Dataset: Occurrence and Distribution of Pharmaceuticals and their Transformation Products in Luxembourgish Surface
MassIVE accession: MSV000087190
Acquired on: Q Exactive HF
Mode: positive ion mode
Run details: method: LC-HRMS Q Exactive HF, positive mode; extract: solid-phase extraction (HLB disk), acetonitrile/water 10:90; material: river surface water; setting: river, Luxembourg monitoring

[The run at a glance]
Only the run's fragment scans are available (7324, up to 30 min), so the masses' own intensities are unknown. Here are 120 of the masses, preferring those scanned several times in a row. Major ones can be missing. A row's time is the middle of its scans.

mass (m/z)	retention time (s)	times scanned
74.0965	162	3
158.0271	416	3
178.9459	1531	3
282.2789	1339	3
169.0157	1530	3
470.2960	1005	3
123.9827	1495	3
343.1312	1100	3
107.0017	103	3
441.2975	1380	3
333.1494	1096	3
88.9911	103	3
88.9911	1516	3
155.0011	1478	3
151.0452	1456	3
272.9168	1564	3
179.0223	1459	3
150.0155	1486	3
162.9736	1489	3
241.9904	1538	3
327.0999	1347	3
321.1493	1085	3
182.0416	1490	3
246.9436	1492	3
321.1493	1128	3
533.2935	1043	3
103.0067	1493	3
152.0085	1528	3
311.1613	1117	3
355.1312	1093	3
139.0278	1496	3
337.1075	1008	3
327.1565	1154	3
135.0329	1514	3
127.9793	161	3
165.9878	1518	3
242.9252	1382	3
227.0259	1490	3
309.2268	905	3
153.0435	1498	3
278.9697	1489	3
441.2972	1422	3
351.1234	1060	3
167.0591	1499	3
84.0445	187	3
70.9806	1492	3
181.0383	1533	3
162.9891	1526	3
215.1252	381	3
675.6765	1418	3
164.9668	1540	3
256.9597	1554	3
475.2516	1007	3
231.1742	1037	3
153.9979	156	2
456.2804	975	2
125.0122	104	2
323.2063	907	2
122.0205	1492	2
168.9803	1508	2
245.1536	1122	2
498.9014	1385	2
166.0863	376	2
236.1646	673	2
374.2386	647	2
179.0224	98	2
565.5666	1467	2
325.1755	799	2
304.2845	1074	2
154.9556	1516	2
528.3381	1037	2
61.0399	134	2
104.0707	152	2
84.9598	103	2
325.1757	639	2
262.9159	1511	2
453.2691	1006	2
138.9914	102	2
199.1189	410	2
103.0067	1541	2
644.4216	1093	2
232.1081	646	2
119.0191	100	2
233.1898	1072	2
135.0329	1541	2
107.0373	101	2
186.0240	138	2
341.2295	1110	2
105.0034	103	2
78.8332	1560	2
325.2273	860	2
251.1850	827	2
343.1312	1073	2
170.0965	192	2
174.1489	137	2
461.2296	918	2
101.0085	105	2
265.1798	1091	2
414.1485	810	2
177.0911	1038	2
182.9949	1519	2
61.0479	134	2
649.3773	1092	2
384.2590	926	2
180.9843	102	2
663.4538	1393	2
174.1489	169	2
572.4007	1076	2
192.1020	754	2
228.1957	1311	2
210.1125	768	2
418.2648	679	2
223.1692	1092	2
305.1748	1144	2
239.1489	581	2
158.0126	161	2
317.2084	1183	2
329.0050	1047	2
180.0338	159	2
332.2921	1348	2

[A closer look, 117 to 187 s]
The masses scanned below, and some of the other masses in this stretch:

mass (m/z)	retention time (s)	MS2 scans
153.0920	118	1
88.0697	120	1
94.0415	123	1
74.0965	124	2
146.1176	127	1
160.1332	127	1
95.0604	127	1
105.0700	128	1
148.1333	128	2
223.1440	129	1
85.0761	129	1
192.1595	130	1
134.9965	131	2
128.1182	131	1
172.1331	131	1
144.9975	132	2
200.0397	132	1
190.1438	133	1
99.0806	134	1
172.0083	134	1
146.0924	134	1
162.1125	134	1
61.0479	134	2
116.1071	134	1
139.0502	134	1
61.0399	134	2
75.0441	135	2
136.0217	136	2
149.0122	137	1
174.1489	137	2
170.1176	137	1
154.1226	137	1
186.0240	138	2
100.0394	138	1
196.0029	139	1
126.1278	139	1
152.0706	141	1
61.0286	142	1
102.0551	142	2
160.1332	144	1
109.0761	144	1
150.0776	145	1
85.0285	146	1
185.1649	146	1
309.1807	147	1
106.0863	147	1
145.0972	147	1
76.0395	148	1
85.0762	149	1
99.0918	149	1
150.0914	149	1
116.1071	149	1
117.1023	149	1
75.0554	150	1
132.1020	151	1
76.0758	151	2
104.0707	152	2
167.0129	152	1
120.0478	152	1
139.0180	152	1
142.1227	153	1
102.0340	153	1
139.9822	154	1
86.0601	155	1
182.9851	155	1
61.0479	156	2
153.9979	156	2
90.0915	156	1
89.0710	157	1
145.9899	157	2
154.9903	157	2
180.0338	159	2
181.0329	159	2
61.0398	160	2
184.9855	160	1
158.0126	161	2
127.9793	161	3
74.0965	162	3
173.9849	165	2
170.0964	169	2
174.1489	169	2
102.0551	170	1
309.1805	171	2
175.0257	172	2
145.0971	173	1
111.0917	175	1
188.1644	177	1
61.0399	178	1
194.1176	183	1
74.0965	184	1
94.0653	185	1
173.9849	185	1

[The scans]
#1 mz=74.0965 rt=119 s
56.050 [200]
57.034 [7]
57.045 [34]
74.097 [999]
Composition C4H12N+; not identified further. This scan alone may not settle the call.

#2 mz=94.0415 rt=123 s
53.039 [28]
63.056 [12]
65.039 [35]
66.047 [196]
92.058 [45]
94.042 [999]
Neutral losses: CO to 66.047. Fragments with one fitting formula: 65.039 C5H5+, 53.039 C4H5+. Formula: undetermined. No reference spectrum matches.

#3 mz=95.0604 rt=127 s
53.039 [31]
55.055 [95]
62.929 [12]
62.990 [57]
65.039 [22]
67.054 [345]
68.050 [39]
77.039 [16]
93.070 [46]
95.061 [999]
C5H7N2+; most likely C5H6N2 as [M+H]+. No structure assigned.

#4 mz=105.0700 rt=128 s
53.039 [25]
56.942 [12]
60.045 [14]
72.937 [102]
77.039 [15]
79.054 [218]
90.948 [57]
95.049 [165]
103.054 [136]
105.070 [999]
Ion formula probably C8H9+.

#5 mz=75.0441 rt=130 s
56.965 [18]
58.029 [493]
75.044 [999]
C3H7O2+; most likely C3H6O2 as [M+H]+. No structure assigned.

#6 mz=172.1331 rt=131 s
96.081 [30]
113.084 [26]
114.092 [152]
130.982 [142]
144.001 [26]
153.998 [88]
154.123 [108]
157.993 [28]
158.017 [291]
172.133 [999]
Composition C9H18NO2+; not identified further.

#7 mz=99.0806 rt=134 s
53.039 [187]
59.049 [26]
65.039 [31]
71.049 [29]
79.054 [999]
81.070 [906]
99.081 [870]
Composition C6H11O+; not identified further.
Peak assignments: 53.039 C4H5+ (C2H6O lost); 81.070 C6H9+ (H2O lost); 99.081 precursor

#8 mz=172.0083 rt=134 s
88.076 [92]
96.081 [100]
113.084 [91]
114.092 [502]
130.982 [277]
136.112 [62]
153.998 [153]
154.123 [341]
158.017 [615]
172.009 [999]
Neutral losses: H2O to 153.998. Formula: undetermined. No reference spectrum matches.

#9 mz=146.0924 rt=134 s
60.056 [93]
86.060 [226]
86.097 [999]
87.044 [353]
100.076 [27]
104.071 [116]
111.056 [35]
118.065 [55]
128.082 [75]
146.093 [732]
Composition C5H12N3O2+; not identified further.

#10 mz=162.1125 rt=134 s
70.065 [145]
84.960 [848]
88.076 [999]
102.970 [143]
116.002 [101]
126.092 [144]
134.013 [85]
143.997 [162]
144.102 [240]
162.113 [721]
Ion formula probably C7H16NO3+. This ion alone may not settle the call.
Peak assignments: 70.065 C4H8N+ (C3H8O3 lost); 88.076 C4H10NO+ (C3H6O2 lost); 126.092 C7H12NO+ (2 H2O lost); 144.102 C7H14NO2+ (H2O lost); 162.113 precursor

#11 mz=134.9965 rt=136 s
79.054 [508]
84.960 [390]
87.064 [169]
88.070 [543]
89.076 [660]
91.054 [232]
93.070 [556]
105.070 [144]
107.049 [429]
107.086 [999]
Formula: undetermined. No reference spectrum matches.

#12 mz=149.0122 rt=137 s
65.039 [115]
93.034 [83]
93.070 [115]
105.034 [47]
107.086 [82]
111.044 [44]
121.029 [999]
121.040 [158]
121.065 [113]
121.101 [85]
Formula: undetermined. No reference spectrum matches.

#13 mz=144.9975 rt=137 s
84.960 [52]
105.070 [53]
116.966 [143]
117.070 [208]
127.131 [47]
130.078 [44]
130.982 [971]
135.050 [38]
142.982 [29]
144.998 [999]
Likely inorganic or metal-containing ion.

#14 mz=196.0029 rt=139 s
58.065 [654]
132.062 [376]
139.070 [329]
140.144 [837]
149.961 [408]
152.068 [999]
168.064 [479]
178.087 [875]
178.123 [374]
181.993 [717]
Reads as iron adduct ion (FeC4H12O5+). This scan alone may not settle the call.

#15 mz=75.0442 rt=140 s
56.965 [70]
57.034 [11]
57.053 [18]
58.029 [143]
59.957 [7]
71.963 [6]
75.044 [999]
C3H7O2+; most likely C3H6O2 as [M+H]+. No structure assigned.

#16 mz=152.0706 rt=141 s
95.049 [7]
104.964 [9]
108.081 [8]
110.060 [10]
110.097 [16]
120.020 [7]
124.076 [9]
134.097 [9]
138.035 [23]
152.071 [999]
Composition C8H10NO2+; not identified further.

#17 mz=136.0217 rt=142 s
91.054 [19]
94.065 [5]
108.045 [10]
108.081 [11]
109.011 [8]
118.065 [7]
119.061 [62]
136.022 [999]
Ion formula probably C7H6NS+.

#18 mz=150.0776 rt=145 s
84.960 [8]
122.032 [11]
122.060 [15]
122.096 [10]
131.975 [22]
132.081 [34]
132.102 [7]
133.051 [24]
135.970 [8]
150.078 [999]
C6H8N5+; most likely C6H7N5 as [M+H]+. No structure assigned.

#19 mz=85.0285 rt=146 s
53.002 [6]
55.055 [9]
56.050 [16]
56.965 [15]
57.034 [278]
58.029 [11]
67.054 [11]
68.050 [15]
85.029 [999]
C4H5O2+; most likely C4H4O2 as [M+H]+. No structure assigned.
Ranked candidates for C4H4O2 [M+H]+: 2(5H)-Furanone, O=C1C=CCO1 27%; not listed 73%
Peak assignments: 57.034 C3H5O+ (CO lost); 85.029 precursor

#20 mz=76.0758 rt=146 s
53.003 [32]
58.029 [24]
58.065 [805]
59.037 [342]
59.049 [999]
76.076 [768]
C3H10NO+; most likely C3H9NO as [M+H]+. No structure assigned. Likely class: Organonitrogen compounds.
Ranked candidates for C3H9NO [M+H]+: Alaninol, CC(N)CO 19%; 3-Amino-1-propanol, NCCCO 6%; 1-Amino-2-propanol, CC(O)CN 4%; not listed 71%
Peak assignments: 58.065 C3H8N+ (H2O lost); 59.049 C3H7O+ (NH3 lost); 76.076 precursor

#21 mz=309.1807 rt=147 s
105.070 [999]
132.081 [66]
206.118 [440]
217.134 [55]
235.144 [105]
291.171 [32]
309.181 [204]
C16H25N2O4+; most likely C16H24N2O4 as [M+H]+. No structure assigned.
Ranked candidates for C16H24N2O4 [M+H]+: CCOC(=O)CNCc1cccc(CNCC(=O)OCC)c1 14%; CC(CNCc1cccc(CNCC(C)C(=O)O)c1)C(=O)O (in silico) 5%; not listed 81%
Peak assignments: 105.070 C8H9+; 132.081 C9H10N+ (C7H15NO4 lost); 206.118 C12H16NO2+ (C4H9NO2 lost); 217.134 C13H17N2O+ (C3H8O3 lost); 235.144 C13H19N2O2+ (C3H6O2 lost); 309.181 precursor

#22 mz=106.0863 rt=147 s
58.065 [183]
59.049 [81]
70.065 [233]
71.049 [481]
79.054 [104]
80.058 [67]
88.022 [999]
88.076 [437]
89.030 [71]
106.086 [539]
C4H12NO2+; most likely C4H11NO2 as [M+H]+. No structure assigned. Likely class: Organooxygen compounds.
Ranked candidates for C4H11NO2 [M+H]+: 2-Amino-2-methyl-1,3-propanediol, CC(N)(CO)CO 17%; not listed 83%
Peak assignments: 58.065 C3H8N+ (CH4O2 lost); 59.049 C3H7O+ (CH5NO lost); 70.065 C4H8N+ (2 H2O lost); 71.049 C4H7O+ (H2O + NH3 lost); 88.076 C4H10NO+ (H2O lost); 106.086 precursor

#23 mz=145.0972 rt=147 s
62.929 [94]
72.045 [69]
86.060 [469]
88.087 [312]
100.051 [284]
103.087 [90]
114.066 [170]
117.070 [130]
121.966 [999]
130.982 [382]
Ion formula probably C6H13N2O2+.

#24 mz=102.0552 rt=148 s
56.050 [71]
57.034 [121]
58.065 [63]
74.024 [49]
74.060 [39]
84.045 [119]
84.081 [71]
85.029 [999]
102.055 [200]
Composition C4H8NO2+; not identified further.
Peak assignments: 56.050 C3H6N+ (CH2O2 lost); 57.034 C3H5O+ (CH3NO lost); 58.065 C3H8N+ (CO2 lost); 74.024 C2H4NO2+ (C2H4 lost); 84.045 C4H6NO+ (H2O lost); 85.029 C4H5O2+ (NH3 lost); 102.055 precursor

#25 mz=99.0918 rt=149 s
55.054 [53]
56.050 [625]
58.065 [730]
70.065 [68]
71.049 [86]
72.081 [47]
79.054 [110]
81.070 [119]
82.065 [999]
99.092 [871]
Composition C5H11N2+; not identified further.
Peak assignments: 55.054 C4H7+ (CH4N2 lost); 56.050 C3H6N+ (C2H5N lost); 58.065 C3H8N+ (C2H3N lost); 70.065 C4H8N+ (CH3N lost); 72.081 C4H10N+ (HCN lost); 82.065 C5H8N+ (NH3 lost); 99.092 precursor

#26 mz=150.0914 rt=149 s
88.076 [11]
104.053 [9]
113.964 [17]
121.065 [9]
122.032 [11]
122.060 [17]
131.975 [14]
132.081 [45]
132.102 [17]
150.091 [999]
C9H12NO+; most likely C9H11NO as [M+H]+. No structure assigned.

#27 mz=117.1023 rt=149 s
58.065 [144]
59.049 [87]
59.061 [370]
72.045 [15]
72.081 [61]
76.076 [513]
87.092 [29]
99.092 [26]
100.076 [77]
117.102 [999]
Composition C5H13N2O+; not identified further.
Peak assignments: 58.065 C3H8N+ (C2H5NO lost); 59.049 C3H7O+ (C2H6N2 lost); 59.061 C2H7N2+ (C3H6O lost); 72.081 C4H10N+ (CH3NO lost); 76.076 C3H10NO+ (C2H3N lost); 87.092 C4H11N2+ (CH2O lost); 99.092 C5H11N2+ (H2O lost); 100.076 C5H10NO+ (NH3 lost); 117.102 precursor

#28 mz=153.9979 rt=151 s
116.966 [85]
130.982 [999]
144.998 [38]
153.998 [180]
Likely inorganic or metal-containing ion.

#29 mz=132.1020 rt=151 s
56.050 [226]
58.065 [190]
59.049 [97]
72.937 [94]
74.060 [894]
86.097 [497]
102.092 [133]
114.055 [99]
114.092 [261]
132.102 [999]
Composition C6H14NO2+; not identified further.
Peak assignments: 56.050 C3H6N+ (C3H8O2 lost); 58.065 C3H8N+ (C3H6O2 lost); 59.049 C3H7O+ (C3H7NO lost); 74.060 C3H8NO+ (C3H6O lost); 86.097 C5H12N+ (CH2O2 lost); 102.092 C5H12NO+ (CH2O lost); 114.092 C6H12NO+ (H2O lost); 132.102 precursor

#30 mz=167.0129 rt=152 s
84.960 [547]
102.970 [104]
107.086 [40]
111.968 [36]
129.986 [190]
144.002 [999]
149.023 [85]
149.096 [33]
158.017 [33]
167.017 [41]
Likely inorganic or metal-containing ion. This scan alone may not settle the call.

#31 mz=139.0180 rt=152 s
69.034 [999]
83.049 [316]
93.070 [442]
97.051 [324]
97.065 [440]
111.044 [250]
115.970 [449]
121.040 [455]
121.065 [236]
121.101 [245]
Formula: undetermined. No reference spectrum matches.

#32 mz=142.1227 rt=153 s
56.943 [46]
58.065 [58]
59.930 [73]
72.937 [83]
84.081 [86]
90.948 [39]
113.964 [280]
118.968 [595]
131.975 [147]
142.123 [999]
Ion formula probably C8H16NO+.

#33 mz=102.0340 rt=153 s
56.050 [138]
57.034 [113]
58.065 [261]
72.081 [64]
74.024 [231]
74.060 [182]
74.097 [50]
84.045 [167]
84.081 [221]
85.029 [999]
Formula: undetermined. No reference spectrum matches.

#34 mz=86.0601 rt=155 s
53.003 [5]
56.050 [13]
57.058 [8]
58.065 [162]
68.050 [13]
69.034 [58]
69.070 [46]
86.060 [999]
Composition C4H8NO+; not identified further.
Peak assignments: 56.050 C3H6N+ (CH2O lost); 58.065 C3H8N+ (CO lost); 68.050 C4H6N+ (H2O lost); 69.034 C4H5O+ (NH3 lost); 86.060 precursor

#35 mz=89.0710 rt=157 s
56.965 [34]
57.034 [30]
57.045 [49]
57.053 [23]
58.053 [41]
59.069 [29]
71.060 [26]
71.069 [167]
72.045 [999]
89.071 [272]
Composition C3H9N2O+; not identified further.
Peak assignments: 57.045 C2H5N2+ (CH4O lost); 72.045 C3H6NO+ (NH3 lost); 89.071 precursor

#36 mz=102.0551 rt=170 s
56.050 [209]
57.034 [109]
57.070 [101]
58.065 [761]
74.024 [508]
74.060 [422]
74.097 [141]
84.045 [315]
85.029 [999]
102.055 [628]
C4H8NO2+; most likely C4H7NO2 as [M+H]+. No structure assigned.
Ranked candidates for C4H7NO2 [M+H]+: Homoserine lactone, NC1CCOC1=O 13%; 4-aminooxolan-2-one, NC1COC(=O)C1 4%; Acetoacetamide, CC(=O)CC(N)=O 3%; 5-aminooxolan-2-one, NC1CCC(=O)O1 3%; not listed 77%
Peak assignments: 56.050 C3H6N+ (CH2O2 lost); 57.034 C3H5O+ (CH3NO lost); 58.065 C3H8N+ (CO2 lost); 74.024 C2H4NO2+ (C2H4 lost); 74.060 C3H8NO+ (CO lost); 84.045 C4H6NO+ (H2O lost); 85.029 C4H5O2+ (NH3 lost); 102.055 precursor

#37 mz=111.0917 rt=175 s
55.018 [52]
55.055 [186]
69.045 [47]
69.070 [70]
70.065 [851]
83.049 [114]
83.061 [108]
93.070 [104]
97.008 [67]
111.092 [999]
Composition C6H11N2+; not identified further.
Peak assignments: 55.055 C4H7+ (C2H4N2 lost); 69.045 C3H5N2+ (C3H6 lost); 69.070 C5H9+ (CH2N2 lost); 70.065 C4H8N+ (C2H3N lost); 83.061 C4H7N2+ (C2H4 lost); 111.092 precursor

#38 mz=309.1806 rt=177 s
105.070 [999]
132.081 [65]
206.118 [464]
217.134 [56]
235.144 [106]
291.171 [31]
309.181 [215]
C16H25N2O4+; most likely C16H24N2O4 as [M+H]+. No structure assigned.
Ranked candidates for C16H24N2O4 [M+H]+: CCOC(=O)CNCc1cccc(CNCC(=O)OCC)c1 14%; CC(CNCc1cccc(CNCC(C)C(=O)O)c1)C(=O)O (in silico) 5%; not listed 81%
Peak assignments: 105.070 C8H9+; 132.081 C9H10N+ (C7H15NO4 lost); 206.118 C12H16NO2+ (C4H9NO2 lost); 217.134 C13H17N2O+ (C3H8O3 lost); 235.144 C13H19N2O2+ (C3H6O2 lost); 309.181 precursor

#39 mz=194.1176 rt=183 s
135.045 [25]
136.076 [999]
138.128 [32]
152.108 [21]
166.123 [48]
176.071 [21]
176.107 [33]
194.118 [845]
C11H16NO2+; most likely C11H15NO2 as [M+H]+. No structure assigned.
Ranked candidates for C11H15NO2 [M+H]+: CC(=O)CC(C)Nc1ccc(O)cc1 19%; not listed 81%
Peak assignments: 136.076 C8H10NO+ (C3H6O lost); 166.123 C10H16NO+ (CO lost); 194.118 precursor

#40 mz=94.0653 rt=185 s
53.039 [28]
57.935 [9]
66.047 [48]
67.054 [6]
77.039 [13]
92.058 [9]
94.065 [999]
Composition C6H8N+; not identified further. Likely class: Benzene and substituted derivatives.
Peak assignments: 53.039 C4H5+ (C2H3N lost); 67.054 C5H7+ (HCN lost); 77.039 C6H5+ (NH3 lost); 94.065 precursor

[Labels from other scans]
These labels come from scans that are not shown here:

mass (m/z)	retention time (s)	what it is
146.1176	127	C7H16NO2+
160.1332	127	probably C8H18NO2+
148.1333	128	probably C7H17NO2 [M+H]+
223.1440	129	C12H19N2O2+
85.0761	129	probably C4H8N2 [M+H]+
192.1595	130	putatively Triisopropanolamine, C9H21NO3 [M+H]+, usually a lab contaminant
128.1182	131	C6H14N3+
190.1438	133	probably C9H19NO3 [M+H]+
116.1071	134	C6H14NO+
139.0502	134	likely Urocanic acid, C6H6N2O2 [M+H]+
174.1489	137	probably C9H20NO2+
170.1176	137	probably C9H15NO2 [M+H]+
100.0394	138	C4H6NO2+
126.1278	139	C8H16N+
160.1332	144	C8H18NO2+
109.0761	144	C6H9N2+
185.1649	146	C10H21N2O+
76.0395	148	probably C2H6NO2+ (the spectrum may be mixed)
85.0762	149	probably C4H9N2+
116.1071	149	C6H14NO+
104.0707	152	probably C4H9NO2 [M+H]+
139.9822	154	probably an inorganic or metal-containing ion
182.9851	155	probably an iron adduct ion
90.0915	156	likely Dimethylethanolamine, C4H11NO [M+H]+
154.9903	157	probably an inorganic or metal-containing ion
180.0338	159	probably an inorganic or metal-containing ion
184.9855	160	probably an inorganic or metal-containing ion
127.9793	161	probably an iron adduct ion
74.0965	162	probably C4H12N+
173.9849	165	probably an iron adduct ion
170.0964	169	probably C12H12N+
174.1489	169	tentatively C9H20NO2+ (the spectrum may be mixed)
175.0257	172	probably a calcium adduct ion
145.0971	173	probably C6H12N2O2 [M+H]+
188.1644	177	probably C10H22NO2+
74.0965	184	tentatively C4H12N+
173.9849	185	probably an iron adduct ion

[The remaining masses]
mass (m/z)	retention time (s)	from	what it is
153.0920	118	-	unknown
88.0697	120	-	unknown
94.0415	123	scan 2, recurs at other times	unknown (perhaps background, or a peak's tail)
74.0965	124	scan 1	probably C4H12N+
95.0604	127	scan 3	probably C5H6N2 [M+H]+
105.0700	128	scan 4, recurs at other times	tentatively C8H9+ (perhaps background, or a peak's tail)
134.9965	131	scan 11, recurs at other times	unknown (perhaps background, or a peak's tail)
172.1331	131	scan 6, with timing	probably [M+H-H2O]+ of the molecule that gives 190.1438 (C9H19NO3)
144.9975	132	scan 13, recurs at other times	probably an inorganic or metal-containing ion (perhaps background, or a peak's tail)
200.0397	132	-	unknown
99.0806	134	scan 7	C6H11O+
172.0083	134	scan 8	unknown
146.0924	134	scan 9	probably C5H12N3O2+
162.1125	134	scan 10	tentatively C7H16NO3+
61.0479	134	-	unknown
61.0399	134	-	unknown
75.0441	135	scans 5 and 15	probably C3H6O2 [M+H]+
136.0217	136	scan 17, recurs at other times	tentatively C7H6NS+ (perhaps background, or a peak's tail)
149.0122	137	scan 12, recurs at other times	unknown (perhaps background, or a peak's tail)
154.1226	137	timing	probably [M+H-2H2O]+ of the molecule that gives 190.1438 (C9H19NO3)
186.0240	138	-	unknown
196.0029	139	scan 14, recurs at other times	probably an iron adduct ion (perhaps background, or a peak's tail)
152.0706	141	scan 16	probably C8H10NO2+
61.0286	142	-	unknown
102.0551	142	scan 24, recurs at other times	C4H8NO2+ (perhaps background, or a peak's tail)
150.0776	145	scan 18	probably C6H7N5 [M+H]+
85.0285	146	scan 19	probably C4H4O2 [M+H]+
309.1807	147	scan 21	probably C16H24N2O4 [M+H]+
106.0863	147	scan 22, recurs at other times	probably C4H11NO2 [M+H]+ (perhaps background, or a peak's tail)
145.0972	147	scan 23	tentatively C6H13N2O2+
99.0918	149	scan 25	C5H11N2+
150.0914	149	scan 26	probably C9H11NO [M+H]+
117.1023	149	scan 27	C5H13N2O+
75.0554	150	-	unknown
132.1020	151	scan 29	C6H14NO2+
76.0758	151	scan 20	probably C3H9NO [M+H]+
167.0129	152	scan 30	probably an inorganic or metal-containing ion
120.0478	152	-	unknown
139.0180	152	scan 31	unknown
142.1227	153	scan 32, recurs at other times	tentatively C8H16NO+ (perhaps background, or a peak's tail)
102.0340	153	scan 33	unknown
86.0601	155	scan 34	C4H8NO+
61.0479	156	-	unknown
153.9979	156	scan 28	probably an inorganic or metal-containing ion
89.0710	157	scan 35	C3H9N2O+
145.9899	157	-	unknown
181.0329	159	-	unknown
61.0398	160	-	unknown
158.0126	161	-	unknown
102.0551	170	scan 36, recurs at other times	probably C4H7NO2 [M+H]+ (perhaps background, or a peak's tail)
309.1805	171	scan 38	probably C16H24N2O4 [M+H]+
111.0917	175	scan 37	C6H11N2+
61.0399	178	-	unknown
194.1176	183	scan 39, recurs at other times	probably C11H15NO2 [M+H]+ (perhaps background, or a peak's tail)
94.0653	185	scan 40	C6H8N+

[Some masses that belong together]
- At 133 s, 3 masses probably come from one molecule, C9H19NO3: 190.1438 [M+H]+, 172.1331 [M+H-H2O]+ and 154.1226 [M+H-2H2O]+.